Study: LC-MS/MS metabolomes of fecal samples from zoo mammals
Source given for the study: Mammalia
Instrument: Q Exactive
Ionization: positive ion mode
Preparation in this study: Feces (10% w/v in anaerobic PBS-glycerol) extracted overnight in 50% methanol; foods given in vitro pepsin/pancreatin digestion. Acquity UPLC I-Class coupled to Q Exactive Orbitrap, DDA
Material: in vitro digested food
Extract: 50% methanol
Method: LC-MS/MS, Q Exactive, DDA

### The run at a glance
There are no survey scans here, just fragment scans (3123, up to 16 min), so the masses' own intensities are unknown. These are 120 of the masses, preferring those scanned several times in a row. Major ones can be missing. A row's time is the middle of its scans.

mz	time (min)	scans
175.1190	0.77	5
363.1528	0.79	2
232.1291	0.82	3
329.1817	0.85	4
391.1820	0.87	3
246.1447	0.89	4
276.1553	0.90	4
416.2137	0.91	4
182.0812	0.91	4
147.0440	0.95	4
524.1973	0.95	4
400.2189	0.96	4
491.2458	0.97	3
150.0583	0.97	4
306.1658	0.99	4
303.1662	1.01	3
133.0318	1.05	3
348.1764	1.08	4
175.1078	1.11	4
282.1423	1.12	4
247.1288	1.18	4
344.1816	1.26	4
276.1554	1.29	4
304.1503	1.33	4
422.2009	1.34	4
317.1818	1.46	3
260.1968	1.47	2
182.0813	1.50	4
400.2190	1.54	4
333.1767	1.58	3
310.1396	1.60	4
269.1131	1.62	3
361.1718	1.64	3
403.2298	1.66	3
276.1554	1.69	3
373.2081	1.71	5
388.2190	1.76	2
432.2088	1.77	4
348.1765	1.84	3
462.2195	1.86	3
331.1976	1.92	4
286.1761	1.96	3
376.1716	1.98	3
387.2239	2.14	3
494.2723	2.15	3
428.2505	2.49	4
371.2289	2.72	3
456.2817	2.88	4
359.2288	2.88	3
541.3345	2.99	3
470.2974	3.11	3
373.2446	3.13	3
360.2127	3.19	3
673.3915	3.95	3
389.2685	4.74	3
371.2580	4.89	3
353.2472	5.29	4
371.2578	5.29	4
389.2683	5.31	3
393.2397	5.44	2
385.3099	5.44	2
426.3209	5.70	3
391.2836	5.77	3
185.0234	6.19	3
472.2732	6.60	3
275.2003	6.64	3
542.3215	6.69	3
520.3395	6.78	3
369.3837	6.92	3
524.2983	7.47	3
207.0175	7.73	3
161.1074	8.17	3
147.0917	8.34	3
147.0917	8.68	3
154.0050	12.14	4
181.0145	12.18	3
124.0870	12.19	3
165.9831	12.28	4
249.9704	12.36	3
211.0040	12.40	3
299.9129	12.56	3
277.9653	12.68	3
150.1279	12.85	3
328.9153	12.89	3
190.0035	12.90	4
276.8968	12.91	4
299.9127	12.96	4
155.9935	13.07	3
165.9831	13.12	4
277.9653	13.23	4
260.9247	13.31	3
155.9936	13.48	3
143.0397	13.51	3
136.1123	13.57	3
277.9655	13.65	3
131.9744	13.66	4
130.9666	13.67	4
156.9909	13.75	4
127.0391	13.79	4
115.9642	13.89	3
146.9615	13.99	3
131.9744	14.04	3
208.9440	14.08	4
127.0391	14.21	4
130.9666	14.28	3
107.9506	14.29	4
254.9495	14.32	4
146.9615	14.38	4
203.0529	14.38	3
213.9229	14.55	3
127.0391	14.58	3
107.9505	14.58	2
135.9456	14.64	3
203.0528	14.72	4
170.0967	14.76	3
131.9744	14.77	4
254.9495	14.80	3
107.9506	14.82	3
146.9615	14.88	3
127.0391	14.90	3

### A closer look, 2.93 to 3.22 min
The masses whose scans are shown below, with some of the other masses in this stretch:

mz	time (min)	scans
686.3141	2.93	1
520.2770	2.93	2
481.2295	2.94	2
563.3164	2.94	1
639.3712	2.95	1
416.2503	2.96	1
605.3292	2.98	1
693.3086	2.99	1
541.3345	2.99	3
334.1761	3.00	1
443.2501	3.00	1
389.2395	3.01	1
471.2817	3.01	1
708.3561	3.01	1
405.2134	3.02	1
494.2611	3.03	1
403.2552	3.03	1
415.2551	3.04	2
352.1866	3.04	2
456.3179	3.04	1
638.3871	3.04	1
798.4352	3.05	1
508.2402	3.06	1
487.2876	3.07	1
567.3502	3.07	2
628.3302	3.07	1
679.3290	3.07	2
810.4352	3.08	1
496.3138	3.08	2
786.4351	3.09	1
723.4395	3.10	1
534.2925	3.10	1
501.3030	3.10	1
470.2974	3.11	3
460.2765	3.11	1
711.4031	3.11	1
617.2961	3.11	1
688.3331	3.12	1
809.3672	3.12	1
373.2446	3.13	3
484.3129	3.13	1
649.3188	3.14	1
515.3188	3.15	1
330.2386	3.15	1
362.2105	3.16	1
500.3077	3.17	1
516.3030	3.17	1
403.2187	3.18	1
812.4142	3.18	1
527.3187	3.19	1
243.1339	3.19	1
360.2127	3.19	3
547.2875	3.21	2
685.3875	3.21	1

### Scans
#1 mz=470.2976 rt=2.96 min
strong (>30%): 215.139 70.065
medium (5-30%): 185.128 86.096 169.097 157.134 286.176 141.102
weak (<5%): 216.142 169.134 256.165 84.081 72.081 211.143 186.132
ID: Best ion formula, uncertain: C22H40N5O6+. Another ion of the same compound would help confirm this. Confidence 0.60.
Fragment ions: 286.176: C13H24N3O4+; 215.139: C10H19N2O3+; 185.128: C9H17N2O2+; 169.097: C8H13N2O2+; 157.134: C8H17N2O+; 141.102: C7H13N2O+; 86.096: C5H12N+; 70.065: C4H8N+

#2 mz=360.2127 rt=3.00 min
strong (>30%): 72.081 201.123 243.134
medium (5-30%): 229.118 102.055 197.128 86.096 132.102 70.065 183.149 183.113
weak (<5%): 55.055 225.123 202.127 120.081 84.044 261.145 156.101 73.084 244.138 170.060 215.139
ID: Ion C16H30N3O6+, likely [M+H]+ of C16H29N3O6; structure open. Confidence 0.96.
Possible structures for C16H29N3O6 [M+H]+ (probability): Val-Glu-Ile, CCC(C)C(NC(=O)C(CCC(=O)O)NC(=O)C(N)C(C)C)C(=O)O, p=7%; Glu-Val-Ile, CCC(C)C(NC(=O)C(NC(=O)C(N)CCC(=O)O)C(C)C)C(=O)O, p=3%; other, p=90%
Fragment ions: 243.134: C11H19N2O4+; 229.118: C10H17N2O4+; 201.123: C9H17N2O3+; 197.128: C10H17N2O2+; 183.149: C10H19N2O+; 183.113: C9H15N2O2+; 132.102: C6H14NO2+; 102.055: C4H8NO2+; 86.096: C5H12N+; 72.081: C4H10N+; 70.065: C4H8N+

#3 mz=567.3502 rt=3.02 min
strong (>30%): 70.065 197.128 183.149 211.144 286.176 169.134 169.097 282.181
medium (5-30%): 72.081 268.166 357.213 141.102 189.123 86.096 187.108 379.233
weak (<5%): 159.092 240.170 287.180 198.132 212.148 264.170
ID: Ion C27H47N6O7+, likely [M+H]+ of C27H46N6O7; structure open. Confidence 0.89.
Fragment ions: 379.233: C19H31N4O4+; 357.213: C16H29N4O5+; 286.176: C13H24N3O4+; 282.181: C14H24N3O3+; 268.166: C13H22N3O3+; 240.170: C12H22N3O2+; 211.144: C11H19N2O2+; 197.128: C10H17N2O2+; 189.123: C8H17N2O3+; 187.108: C8H15N2O3+; 183.149: C10H19N2O+; 169.134: C9H17N2O+; 169.097: C8H13N2O2+; 159.092: C10H11N2+; 141.102: C7H13N2O+; 86.096: C5H12N+; 72.081: C4H10N+; 70.065: C4H8N+

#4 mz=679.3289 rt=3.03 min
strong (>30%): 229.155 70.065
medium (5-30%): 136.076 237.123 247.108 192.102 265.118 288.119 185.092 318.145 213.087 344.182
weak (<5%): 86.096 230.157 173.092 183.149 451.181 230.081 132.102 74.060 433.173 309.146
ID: By mass alone: 136.076 C8H10NO+, 70.065 C4H8N+.

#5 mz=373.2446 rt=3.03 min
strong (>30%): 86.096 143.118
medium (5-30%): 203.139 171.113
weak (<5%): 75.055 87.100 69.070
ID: Ion C17H33N4O5+, likely [M+H]+ of C17H32N4O5; structure open. Confidence 0.98.
Possible structures for C17H32N4O5 [M+H]+ (probability): CCC(C)C(NC(=O)CN)C(=O)NC(CC(C)C)C(=O)NC(C)C(=O)O, p=7%; CCC(C)C(NC(=O)C(C)NC(=O)C(NC(=O)CN)C(C)CC)C(=O)O (in silico), p=5%; other, p=88%
Fragment ions: 203.139: C9H19N2O3+; 171.113: C8H15N2O2+; 143.118: C7H15N2O+; 86.096: C5H12N+

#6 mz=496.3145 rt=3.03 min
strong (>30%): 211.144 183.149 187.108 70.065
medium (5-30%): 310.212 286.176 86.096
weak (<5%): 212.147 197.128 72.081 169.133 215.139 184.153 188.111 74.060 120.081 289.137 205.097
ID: Ion C24H42N5O6+, likely [M+H]+ of C24H41N5O6; structure open. Confidence 0.98. Likely class: Polypeptides.
Possible structures for C24H41N5O6 [M+H]+ (probability): CCC(C)C(N)C(=O)N1CCCC1C(=O)NC(C(=O)N1CCCC1C(=O)NC(C)C(=O)O)C(C)C (in silico), p=12%; CC(C)CC(N)C(=O)N1CCCC1C(=O)NC(C(=O)N1CCCC1C(=O)NC(C)C(=O)O)C(C)C (in silico), p=8%; other, p=80%
Fragment ions: 310.212: C16H28N3O3+; 286.176: C13H24N3O4+; 211.144: C11H19N2O2+; 187.108: C8H15N2O3+; 183.149: C10H19N2O+; 86.096: C5H12N+; 70.065: C4H8N+

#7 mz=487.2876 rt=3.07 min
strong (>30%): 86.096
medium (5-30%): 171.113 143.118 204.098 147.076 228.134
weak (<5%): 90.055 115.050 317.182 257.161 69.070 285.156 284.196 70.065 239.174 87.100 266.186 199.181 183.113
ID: Ion C21H39N6O7+, likely [M+H]+ of C21H38N6O7; structure open. A better scan would help confirm this. Confidence 0.87.
Fragment ions: 228.134: C10H18N3O3+; 204.098: C7H14N3O4+; 171.113: C8H15N2O2+; 147.076: C5H11N2O3+; 143.118: C7H15N2O+; 90.055: C3H8NO2+; 86.096: C5H12N+

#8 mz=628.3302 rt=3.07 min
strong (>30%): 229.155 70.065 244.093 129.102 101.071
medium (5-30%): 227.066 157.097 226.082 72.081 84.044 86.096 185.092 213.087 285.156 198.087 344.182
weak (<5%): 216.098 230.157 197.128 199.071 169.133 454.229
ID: By mass alone: 157.097 C7H13N2O2+, 129.102 C6H13N2O+, 101.071 C4H9N2O+, 86.096 C5H12N+, 84.044 C4H6NO+, 72.081 C4H10N+, 70.065 C4H8N+.

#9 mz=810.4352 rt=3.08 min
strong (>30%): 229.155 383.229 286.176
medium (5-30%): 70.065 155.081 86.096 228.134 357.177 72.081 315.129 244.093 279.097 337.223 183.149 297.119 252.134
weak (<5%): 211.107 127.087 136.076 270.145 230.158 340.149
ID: By mass alone: 155.081 C7H11N2O2+, 86.096 C5H12N+, 72.081 C4H10N+, 70.065 C4H8N+.

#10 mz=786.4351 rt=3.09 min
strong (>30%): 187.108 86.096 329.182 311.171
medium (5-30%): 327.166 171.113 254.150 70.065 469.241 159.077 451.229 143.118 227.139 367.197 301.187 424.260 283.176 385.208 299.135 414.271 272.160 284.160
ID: Best ion formula, uncertain: C34H60N9O12+. Confidence 0.59.
Fragment ions: 469.241: C20H33N6O7+; 424.260: C25H34N3O3+; 414.271: C19H36N5O5+; 329.182: C14H25N4O5+; 327.166: C14H23N4O5+; 301.187: C13H25N4O4+; 299.135: C12H19N4O5+; 284.160: C13H22N3O4+; 272.160: C12H22N3O4+; 254.150: C12H20N3O3+; 227.139: C11H19N2O3+; 187.108: C8H15N2O3+; 171.113: C8H15N2O2+; 159.077: C6H11N2O3+; 143.118: C7H15N2O+; 86.096: C5H12N+; 70.065: C4H8N+

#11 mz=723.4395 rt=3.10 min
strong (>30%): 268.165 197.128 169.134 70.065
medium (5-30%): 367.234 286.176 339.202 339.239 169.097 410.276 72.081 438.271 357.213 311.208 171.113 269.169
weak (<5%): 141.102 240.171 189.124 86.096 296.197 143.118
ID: Best ion formula, uncertain: C34H59N8O9+. Confidence 0.53.
Fragment ions: 367.234: C18H31N4O4+; 357.213: C16H29N4O5+; 339.239: C17H31N4O3+; 311.208: C15H27N4O3+; 286.176: C13H24N3O4+; 268.165: C13H22N3O3+; 197.128: C10H17N2O2+; 171.113: C8H15N2O2+; 169.134: C9H17N2O+; 169.097: C8H13N2O2+; 141.102: C7H13N2O+; 72.081: C4H10N+; 70.065: C4H8N+

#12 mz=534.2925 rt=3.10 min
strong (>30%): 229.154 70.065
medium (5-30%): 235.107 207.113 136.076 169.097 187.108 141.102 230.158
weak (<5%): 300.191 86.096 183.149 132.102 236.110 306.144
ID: Ion C26H40N5O7+, likely [M+H]+ of C26H39N5O7; structure open. Confidence 0.74.
Fragment ions: 300.191: C14H26N3O4+; 235.107: C12H15N2O3+; 229.154: C11H21N2O3+; 207.113: C11H15N2O2+; 187.108: C8H15N2O3+; 183.149: C10H19N2O+; 169.097: C8H13N2O2+; 141.102: C7H13N2O+; 136.076: C8H10NO+; 86.096: C5H12N+; 70.065: C4H8N+

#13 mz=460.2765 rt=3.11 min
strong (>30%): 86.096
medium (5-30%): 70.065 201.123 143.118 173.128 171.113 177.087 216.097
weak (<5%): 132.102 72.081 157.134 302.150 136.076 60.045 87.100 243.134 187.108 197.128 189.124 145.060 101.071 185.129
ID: Best ion formula, uncertain: C20H38N5O7+. A better scan would help confirm this. Confidence 0.79.
Fragment ions: 216.097: C8H14N3O4+; 201.123: C9H17N2O3+; 177.087: C6H13N2O4+; 173.128: C8H17N2O2+; 171.113: C8H15N2O2+; 157.134: C8H17N2O+; 143.118: C7H15N2O+; 132.102: C6H14NO2+; 86.096: C5H12N+; 72.081: C4H10N+; 70.065: C4H8N+

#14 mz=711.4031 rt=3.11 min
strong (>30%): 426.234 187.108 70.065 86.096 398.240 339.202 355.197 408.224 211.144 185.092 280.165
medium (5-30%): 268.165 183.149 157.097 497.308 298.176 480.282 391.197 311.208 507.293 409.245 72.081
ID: By mass alone: 157.097 C7H13N2O2+, 86.096 C5H12N+, 72.081 C4H10N+, 70.065 C4H8N+.

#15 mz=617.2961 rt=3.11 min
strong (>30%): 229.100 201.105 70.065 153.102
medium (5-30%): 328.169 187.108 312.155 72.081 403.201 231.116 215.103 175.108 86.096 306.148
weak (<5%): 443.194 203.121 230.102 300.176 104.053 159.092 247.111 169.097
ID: Best ion formula, uncertain: C26H45N6O9S+. Another ion of the same compound would help confirm this. Confidence 0.79.
Fragment ions: 312.155: C14H22N3O5+; 215.103: C9H15N2O4+; 201.105: C9H17N2OS+; 187.108: C8H15N2O3+; 175.108: C7H15N2O3+; 153.102: C8H13N2O+; 86.096: C5H12N+; 72.081: C4H10N+; 70.065: C4H8N+

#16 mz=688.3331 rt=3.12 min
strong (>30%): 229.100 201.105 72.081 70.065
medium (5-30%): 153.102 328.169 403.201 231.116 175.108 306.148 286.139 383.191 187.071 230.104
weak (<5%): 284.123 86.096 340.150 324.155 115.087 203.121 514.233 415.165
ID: Best ion formula, uncertain: C29H50N7O10S+. Confidence 0.53.
Fragment ions: 340.150: C15H22N3O6+; 306.148: C12H24N3O4S+; 286.139: C12H20N3O5+; 284.123: C12H18N3O5+; 201.105: C9H17N2OS+; 187.071: C7H11N2O4+; 175.108: C7H15N2O3+; 153.102: C8H13N2O+; 86.096: C5H12N+; 72.081: C4H10N+; 70.065: C4H8N+

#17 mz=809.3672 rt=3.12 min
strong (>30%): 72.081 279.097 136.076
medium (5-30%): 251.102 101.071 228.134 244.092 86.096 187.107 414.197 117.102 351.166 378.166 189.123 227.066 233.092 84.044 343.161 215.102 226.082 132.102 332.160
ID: By mass alone: 136.076 C8H10NO+, 132.102 C6H14NO2+, 117.102 C5H13N2O+, 101.071 C4H9N2O+, 86.096 C5H12N+, 84.044 C4H6NO+, 72.081 C4H10N+.

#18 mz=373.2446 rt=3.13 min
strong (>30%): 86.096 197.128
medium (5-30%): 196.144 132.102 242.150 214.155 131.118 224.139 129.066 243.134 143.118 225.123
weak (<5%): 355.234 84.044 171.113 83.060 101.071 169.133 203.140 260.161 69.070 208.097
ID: Tentatively Gln-Leu-Ile, CCC(C)C(NC(=O)C(CC(C)C)NC(=O)C(N)CCC(N)=O)C(=O)O or a related isomer (C17H32N4O5, [M+H]+). Confidence 0.51. Likely class: Carboxylic acids and derivatives.
Fragment ions: 243.134: C11H19N2O4+; 242.150: C11H20N3O3+; 225.123: C11H17N2O3+; 224.139: C11H18N3O2+; 214.155: C10H20N3O2+; 197.128: C10H17N2O2+; 196.144: C10H18N3O+; 143.118: C7H15N2O+; 132.102: C6H14NO2+; 131.118: C6H15N2O+; 129.066: C5H9N2O2+; 86.096: C5H12N+

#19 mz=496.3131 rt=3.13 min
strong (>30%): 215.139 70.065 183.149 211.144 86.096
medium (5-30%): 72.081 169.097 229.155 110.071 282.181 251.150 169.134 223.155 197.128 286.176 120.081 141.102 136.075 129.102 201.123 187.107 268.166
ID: Ion C24H42N5O6+, likely [M+H]+ of C24H41N5O6; structure open. Confidence 0.80.
Fragment ions: 286.176: C13H24N3O4+; 282.181: C14H24N3O3+; 268.166: C13H22N3O3+; 251.150: C12H19N4O2+; 229.155: C11H21N2O3+; 223.155: C11H19N4O+; 215.139: C10H19N2O3+; 211.144: C11H19N2O2+; 201.123: C9H17N2O3+; 197.128: C10H17N2O2+; 187.107: C8H15N2O3+; 183.149: C10H19N2O+; 169.134: C9H17N2O+; 169.097: C8H13N2O2+; 141.102: C7H13N2O+; 136.075: C8H10NO+; 129.102: C6H13N2O+; 120.081: C8H10N+; 110.071: C5H8N3+; 86.096: C5H12N+; 72.081: C4H10N+; 70.065: C4H8N+

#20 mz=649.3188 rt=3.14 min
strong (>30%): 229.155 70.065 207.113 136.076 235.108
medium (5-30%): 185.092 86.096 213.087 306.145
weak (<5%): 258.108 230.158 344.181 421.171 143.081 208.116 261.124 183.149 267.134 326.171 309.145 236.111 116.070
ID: Best ion formula, uncertain: C30H45N6O10+. Confidence 0.79.
Fragment ions: 344.181: C15H26N3O6+; 306.145: C15H20N3O4+; 258.108: C10H16N3O5+; 235.108: C12H15N2O3+; 229.155: C11H21N2O3+; 213.087: C9H13N2O4+; 207.113: C11H15N2O2+; 185.092: C8H13N2O3+; 136.076: C8H10NO+; 86.096: C5H12N+; 70.065: C4H8N+

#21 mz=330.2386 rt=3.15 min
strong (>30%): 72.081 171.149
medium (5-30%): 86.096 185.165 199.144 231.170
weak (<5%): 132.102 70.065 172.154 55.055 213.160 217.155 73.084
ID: Ion C16H32N3O4+, likely [M+H]+ of C16H31N3O4; structure open. Confidence 0.99.
Possible structures for C16H31N3O4 [M+H]+ (probability): Val-Val-Leu, CC(C)CC(NC(=O)C(NC(=O)C(N)C(C)C)C(C)C)C(=O)O, p=29%; Val-Val-Ile, CCC(C)C(NC(=O)C(NC(=O)C(N)C(C)C)C(C)C)C(=O)O, p=18%; other, p=53%
Fragment ions: 231.170: C11H23N2O3+ (loss of C5H9NO); 199.144: C10H19N2O2+; 185.165: C10H21N2O+; 171.149: C9H19N2O+; 86.096: C5H12N+; 72.081: C4H10N+

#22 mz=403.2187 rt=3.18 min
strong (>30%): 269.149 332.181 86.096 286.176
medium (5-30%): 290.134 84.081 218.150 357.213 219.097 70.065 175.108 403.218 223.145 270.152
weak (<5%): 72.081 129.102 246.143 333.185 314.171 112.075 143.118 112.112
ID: Ion C17H31N4O7+, likely [M+H]+ of C17H30N4O7; structure open. Confidence 0.84.
Fragment ions: 403.218: C17H31N4O7+ precursor; 357.213: C16H29N4O5+ (loss of CH2O2); 332.181: C14H26N3O6+ (loss of C3H5NO); 290.134: C11H20N3O6+; 286.176: C13H24N3O4+; 269.149: C13H21N2O4+; 223.145: C12H19N2O2+; 219.097: C8H15N2O5+; 218.150: C9H20N3O3+; 175.108: C7H15N2O3+; 129.102: C6H13N2O+; 86.096: C5H12N+; 84.081: C5H10N+; 72.081: C4H10N+; 70.065: C4H8N+

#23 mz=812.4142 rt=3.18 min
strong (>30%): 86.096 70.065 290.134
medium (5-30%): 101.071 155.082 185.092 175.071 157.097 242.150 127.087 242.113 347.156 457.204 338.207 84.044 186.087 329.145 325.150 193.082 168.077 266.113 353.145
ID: By mass alone: 168.077 C7H10N3O2+, 157.097 C7H13N2O2+, 155.082 C7H11N2O2+, 127.087 C6H11N2O+, 101.071 C4H9N2O+, 86.096 C5H12N+, 84.044 C4H6NO+, 70.065 C4H8N+.

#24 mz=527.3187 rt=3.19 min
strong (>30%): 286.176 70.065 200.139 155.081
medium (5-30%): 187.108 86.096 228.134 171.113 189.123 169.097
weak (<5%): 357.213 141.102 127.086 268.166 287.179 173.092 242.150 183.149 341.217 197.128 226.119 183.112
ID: Ion C24H43N6O7+, likely [M+H]+ of C24H42N6O7; structure open. Confidence 0.80.
Fragment ions: 357.213: C16H29N4O5+; 286.176: C13H24N3O4+; 268.166: C13H22N3O3+; 228.134: C10H18N3O3+; 200.139: C9H18N3O2+; 189.123: C8H17N2O3+; 187.108: C8H15N2O3+; 171.113: C8H15N2O2+; 169.097: C8H13N2O2+; 155.081: C7H11N2O2+; 141.102: C7H13N2O+; 127.086: C6H11N2O+; 86.096: C5H12N+; 70.065: C4H8N+

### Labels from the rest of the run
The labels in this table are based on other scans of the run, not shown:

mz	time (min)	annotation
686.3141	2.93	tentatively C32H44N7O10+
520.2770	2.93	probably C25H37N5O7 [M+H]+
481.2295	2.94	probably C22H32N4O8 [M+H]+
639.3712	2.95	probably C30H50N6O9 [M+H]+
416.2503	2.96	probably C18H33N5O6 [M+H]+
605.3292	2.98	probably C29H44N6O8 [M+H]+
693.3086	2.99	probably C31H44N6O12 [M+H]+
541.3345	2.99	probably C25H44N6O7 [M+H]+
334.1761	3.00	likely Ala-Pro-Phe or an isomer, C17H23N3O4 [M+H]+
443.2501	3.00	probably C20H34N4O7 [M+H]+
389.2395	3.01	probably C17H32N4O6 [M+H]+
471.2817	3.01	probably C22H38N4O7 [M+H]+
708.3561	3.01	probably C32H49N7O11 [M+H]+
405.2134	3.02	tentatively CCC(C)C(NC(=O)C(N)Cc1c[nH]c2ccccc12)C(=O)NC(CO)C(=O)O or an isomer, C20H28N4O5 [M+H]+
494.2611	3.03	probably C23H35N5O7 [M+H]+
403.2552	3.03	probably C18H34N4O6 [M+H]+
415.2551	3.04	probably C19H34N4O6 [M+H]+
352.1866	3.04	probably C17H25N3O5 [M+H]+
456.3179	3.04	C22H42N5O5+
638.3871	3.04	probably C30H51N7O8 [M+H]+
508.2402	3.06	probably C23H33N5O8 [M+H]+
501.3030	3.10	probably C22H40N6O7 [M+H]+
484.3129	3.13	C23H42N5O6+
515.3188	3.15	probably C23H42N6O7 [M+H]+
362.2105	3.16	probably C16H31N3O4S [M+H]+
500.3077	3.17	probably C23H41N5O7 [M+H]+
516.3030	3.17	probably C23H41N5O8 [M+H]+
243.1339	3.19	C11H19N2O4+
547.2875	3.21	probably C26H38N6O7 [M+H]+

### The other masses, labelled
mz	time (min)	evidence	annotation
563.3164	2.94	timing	probably [M+Na]+ of the molecule that gives 541.3345 (C25H44N6O7)
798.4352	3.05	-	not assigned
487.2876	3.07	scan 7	probably C21H38N6O7 [M+H]+
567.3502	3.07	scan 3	probably C27H46N6O7 [M+H]+
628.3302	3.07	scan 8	not assigned
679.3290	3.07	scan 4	not assigned
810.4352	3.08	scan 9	not assigned
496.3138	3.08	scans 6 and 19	probably C24H41N5O6 [M+H]+
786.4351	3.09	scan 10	tentatively C34H60N9O12+
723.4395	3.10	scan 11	tentatively C34H59N8O9+
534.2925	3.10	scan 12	probably C26H39N5O7 [M+H]+
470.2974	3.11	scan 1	tentatively C22H40N5O6+
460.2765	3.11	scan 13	tentatively C20H38N5O7+
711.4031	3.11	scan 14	not assigned
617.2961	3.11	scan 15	tentatively C26H45N6O9S+
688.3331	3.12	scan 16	tentatively C29H50N7O10S+
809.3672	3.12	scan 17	not assigned
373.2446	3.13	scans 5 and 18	tentatively Gln-Leu-Ile or an isomer, C17H32N4O5 [M+H]+
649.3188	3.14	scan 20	tentatively C30H45N6O10+
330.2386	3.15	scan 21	probably C16H31N3O4 [M+H]+
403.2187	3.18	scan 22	probably C17H30N4O7 [M+H]+
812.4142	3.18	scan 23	not assigned
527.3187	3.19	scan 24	probably C24H42N6O7 [M+H]+
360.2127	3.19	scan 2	probably C16H29N3O6 [M+H]+
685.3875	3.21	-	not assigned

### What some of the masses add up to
- At 2.99 min, 2 masses probably come from one molecule, C25H44N6O7: 541.3345 [M+H]+ and 563.3164 [M+Na]+.